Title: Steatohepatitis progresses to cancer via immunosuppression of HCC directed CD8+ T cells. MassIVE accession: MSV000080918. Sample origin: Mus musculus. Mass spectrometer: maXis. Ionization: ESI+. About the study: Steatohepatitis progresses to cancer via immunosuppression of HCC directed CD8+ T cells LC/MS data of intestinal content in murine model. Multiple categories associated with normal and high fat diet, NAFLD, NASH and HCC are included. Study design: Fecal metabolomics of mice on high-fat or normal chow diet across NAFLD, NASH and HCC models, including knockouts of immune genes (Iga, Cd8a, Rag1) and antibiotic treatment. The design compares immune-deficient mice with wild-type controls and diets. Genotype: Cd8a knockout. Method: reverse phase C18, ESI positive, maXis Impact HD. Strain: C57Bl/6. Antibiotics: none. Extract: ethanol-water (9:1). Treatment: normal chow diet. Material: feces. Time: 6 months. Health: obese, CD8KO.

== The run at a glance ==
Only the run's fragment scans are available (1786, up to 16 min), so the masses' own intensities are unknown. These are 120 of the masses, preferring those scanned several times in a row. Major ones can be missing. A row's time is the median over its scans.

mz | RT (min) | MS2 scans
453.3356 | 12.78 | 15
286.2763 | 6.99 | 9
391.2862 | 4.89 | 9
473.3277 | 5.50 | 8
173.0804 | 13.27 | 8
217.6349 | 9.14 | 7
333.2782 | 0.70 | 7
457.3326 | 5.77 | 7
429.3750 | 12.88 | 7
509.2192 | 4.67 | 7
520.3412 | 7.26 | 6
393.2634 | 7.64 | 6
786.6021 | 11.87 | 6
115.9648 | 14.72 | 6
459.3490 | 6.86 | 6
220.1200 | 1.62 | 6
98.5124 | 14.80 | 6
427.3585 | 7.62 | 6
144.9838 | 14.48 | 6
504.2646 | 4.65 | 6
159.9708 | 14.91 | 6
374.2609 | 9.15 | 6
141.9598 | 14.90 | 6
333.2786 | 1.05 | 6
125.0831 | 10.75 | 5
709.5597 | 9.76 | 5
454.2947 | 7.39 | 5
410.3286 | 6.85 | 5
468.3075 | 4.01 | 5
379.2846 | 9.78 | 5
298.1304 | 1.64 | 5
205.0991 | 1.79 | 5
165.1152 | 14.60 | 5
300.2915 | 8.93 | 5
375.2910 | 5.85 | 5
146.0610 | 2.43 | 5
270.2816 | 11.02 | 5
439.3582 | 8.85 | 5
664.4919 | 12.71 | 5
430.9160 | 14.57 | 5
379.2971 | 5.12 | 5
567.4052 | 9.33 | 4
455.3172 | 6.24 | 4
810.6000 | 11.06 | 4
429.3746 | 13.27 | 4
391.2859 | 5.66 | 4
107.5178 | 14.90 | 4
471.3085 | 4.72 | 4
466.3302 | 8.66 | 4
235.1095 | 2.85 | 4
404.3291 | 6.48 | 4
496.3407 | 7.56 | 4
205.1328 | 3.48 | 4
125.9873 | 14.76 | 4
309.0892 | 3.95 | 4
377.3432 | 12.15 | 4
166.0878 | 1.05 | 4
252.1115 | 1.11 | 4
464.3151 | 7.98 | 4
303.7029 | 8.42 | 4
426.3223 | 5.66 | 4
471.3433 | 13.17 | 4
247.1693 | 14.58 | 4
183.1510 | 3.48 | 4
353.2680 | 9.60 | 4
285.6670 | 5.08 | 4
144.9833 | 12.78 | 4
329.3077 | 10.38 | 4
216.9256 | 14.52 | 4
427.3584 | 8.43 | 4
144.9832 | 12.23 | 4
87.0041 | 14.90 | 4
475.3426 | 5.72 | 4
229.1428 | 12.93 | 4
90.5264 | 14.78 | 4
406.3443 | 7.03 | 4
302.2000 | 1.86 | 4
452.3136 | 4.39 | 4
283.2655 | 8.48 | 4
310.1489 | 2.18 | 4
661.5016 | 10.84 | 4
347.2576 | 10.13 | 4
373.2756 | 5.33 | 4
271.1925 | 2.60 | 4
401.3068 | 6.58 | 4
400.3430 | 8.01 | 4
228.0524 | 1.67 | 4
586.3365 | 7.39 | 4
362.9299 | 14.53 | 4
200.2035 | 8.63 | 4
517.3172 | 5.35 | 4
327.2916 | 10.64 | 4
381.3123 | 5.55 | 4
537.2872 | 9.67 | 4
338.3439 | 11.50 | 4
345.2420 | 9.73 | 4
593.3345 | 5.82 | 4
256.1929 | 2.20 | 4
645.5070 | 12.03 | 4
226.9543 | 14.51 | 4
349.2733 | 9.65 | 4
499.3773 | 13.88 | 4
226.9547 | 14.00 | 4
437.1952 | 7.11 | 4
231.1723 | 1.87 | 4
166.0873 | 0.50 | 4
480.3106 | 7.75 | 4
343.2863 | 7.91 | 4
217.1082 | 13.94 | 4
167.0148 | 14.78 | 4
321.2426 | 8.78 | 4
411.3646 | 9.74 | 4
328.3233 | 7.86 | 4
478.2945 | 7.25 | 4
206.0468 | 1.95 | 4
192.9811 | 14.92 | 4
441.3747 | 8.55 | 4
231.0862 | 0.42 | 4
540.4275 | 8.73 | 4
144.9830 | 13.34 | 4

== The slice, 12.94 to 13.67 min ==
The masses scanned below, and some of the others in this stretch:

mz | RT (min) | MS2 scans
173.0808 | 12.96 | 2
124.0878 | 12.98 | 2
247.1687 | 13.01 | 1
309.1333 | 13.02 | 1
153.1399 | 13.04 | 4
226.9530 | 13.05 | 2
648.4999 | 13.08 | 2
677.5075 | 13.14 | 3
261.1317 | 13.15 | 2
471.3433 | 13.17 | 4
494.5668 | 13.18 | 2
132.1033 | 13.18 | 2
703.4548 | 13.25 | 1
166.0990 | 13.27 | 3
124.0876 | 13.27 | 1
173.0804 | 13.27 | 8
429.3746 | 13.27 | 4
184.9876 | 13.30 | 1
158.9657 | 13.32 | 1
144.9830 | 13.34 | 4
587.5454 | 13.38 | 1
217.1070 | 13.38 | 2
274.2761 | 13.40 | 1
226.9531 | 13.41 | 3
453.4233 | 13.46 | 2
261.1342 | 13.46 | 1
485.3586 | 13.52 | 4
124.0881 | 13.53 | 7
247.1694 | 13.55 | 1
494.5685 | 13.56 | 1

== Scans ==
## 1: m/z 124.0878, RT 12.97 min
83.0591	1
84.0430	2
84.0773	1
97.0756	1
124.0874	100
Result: Tentative composition C6H10N3+.

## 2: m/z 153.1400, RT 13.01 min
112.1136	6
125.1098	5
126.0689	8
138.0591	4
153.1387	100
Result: Tentative composition C9H17N2+. This scan alone may not settle the call.

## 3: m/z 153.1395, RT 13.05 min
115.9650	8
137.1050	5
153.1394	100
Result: Composition C9H17N2+; not identified further. This scan alone may not settle the call.

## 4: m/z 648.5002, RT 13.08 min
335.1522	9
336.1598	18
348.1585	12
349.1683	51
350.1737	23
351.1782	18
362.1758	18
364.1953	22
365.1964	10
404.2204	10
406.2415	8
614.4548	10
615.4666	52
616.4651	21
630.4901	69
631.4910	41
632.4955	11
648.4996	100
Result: Tentative composition C42H66NO4+. Estimated probability 0.57.
Peaks:
  m/z 648.4996 C42H66NO4+ (precursor)
  m/z 630.4901 C42H64NO3+ (loss of H2O)
  m/z 614.4548 C41H60NO3+
  m/z 406.2415 C26H32NO3+
  m/z 348.1585 C22H22NO3+
  m/z 336.1598 C21H22NO3+

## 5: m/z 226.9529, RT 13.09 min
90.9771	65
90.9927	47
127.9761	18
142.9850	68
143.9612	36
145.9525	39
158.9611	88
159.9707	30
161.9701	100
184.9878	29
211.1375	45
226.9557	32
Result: Reads as salt cluster ion. This scan alone may not settle the call. Estimated probability 0.77.

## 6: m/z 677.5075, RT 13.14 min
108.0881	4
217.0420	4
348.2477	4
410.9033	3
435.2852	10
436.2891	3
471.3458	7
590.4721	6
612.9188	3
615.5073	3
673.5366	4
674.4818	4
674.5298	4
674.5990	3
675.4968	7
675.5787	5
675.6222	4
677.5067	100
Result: Composition C37H70N2NaO7+; not identified further. Another ion of the same compound would help confirm this.

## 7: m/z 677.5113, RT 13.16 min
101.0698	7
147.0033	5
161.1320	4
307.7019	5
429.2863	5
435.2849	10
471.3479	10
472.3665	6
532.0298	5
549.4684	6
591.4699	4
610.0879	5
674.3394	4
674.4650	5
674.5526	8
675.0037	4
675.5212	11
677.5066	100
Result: Composition C37H70N2NaO7+; not identified further. Estimated probability 0.93. Class: Carboxylic acids and derivatives. Another ion of the same compound would help confirm this.
Peaks:
  m/z 677.5066 C37H70N2NaO7+ (precursor)
  m/z 472.3665 C26H50NO6+
  m/z 471.3479 C28H48NaO4+
  m/z 435.2849 C22H40N2NaO5+
  m/z 161.1320 C12H17+
  m/z 147.0033 C3H3N2O5+
  m/z 101.0698 C4H9N2O+

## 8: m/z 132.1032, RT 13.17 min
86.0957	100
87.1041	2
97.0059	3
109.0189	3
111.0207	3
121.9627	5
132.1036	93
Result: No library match. Candidate ion formulas, none certain: C6H14NO2+ 0.28.

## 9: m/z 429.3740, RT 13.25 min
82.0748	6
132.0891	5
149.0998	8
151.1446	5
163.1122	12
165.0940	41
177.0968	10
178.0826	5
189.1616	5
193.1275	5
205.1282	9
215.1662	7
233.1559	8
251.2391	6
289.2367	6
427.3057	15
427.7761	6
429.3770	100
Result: Tentative composition C29H49O2+.

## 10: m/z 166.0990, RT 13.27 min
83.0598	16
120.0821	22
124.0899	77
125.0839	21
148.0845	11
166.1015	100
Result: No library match. Candidate ion formulas, none certain: C8H12N3O+ 0.49.

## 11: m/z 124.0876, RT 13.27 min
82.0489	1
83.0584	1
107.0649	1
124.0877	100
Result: Tentative composition C6H10N3+.

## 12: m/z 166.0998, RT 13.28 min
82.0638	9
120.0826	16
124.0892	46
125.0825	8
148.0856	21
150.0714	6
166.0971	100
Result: Ion C8H12N3O+, likely [M+H]+ of C8H11N3O; structure open.

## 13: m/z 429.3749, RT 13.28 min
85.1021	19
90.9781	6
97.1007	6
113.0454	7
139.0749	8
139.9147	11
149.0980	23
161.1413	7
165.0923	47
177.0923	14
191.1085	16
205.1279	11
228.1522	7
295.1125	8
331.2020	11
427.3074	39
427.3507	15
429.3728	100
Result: Composition C29H49O2+; not identified further. This scan alone may not settle the call.

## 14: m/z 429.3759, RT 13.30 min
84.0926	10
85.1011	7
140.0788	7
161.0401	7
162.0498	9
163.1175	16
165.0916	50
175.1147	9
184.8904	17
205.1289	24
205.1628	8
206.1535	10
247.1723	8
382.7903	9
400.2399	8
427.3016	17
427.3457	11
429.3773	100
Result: Composition C29H49O2+; not identified further. This scan alone may not settle the call.

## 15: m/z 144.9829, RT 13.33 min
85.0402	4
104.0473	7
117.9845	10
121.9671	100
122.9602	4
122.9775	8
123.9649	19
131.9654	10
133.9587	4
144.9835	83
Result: Composition C5H2N2NaS+; not identified further. This scan alone may not settle the call. Much of the strong signal is not assigned to this ion.

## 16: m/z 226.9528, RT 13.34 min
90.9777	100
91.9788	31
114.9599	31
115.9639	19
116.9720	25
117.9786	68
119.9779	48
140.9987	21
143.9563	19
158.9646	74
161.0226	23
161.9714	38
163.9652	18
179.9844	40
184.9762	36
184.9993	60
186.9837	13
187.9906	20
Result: Reads as salt cluster ion. This scan alone may not settle the call. Estimated probability 0.78.

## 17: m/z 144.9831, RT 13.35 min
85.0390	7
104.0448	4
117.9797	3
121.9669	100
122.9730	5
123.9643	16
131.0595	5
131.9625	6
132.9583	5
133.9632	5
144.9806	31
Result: Reads as inorganic or metal-containing ion. Estimated probability 0.80.

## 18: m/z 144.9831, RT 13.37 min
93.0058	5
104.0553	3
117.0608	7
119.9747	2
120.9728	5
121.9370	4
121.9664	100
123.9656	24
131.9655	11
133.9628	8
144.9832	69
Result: Reads as inorganic or metal-containing ion. Estimated probability 0.80.

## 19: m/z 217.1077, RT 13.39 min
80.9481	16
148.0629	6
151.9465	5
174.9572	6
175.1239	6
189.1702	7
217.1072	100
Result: Reads as inorganic or metal-containing ion. This scan alone may not settle the call. Estimated probability 0.77.

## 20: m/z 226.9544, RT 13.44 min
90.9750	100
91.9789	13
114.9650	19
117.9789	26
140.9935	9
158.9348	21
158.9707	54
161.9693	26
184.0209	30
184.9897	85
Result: Reads as salt cluster ion. Estimated probability 0.80.

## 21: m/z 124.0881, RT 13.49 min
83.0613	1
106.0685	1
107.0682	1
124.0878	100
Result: Tentative composition C6H10N3+. This scan alone may not settle the call.

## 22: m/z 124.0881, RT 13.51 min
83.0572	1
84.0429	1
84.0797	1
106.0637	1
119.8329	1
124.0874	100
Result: Tentative composition C6H10N3+. This scan alone may not settle the call.

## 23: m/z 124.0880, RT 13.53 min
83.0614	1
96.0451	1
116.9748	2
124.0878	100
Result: Composition C6H10N3+; not identified further. This scan alone may not settle the call.

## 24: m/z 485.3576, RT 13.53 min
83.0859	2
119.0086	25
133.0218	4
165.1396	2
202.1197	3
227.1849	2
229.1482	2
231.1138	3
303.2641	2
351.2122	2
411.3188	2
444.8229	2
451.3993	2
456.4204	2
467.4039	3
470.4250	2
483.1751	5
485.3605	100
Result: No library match. No confident formula. By mass alone: 165.1396 C10H17N2+, 83.0859 C6H11+.

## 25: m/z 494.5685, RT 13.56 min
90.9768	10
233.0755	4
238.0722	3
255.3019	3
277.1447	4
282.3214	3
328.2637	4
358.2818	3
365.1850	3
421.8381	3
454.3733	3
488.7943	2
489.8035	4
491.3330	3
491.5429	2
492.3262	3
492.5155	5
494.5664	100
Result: Tentative composition C34H72N+. This scan alone may not settle the call.

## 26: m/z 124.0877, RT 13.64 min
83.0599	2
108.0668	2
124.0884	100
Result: Tentative composition C6H10N3+. This scan alone may not settle the call. Estimated probability 0.89.
Peaks:
  m/z 124.0884 C6H10N3+ (precursor)
  m/z 83.0599 C4H7N2+ (loss of C2H3N)

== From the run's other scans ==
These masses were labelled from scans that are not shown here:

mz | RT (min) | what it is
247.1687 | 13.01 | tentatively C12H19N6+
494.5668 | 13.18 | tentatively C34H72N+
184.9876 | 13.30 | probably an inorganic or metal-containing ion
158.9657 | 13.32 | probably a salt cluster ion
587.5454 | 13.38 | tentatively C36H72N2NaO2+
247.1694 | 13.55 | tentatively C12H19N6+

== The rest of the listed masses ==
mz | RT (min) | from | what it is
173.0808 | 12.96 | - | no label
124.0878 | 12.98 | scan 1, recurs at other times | tentatively C6H10N3+ (perhaps background, or a peak's tail)
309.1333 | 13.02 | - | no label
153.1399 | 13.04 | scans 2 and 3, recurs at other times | tentatively C9H17N2+ (perhaps background, or a peak's tail)
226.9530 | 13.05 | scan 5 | probably a salt cluster ion
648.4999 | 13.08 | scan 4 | tentatively C42H66NO4+
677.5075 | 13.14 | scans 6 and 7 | probably C37H70N2NaO7+
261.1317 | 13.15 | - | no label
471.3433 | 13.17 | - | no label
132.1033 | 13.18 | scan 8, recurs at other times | no label (perhaps background, or a peak's tail)
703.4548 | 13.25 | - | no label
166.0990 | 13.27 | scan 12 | probably C8H11N3O [M+H]+
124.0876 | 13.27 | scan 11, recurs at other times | tentatively C6H10N3+ (perhaps background, or a peak's tail)
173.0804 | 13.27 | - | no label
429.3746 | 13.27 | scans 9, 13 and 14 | tentatively C29H49O2+
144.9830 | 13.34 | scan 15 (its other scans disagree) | probably C5H2N2NaS+ (the spectrum may be mixed)
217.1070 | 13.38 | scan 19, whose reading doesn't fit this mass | no label
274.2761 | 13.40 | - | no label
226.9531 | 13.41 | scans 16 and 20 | probably a salt cluster ion
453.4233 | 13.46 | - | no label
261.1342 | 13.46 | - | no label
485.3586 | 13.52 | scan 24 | no label
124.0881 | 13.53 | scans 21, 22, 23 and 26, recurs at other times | tentatively C6H10N3+ (perhaps background, or a peak's tail)
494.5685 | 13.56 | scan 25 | tentatively C34H72N+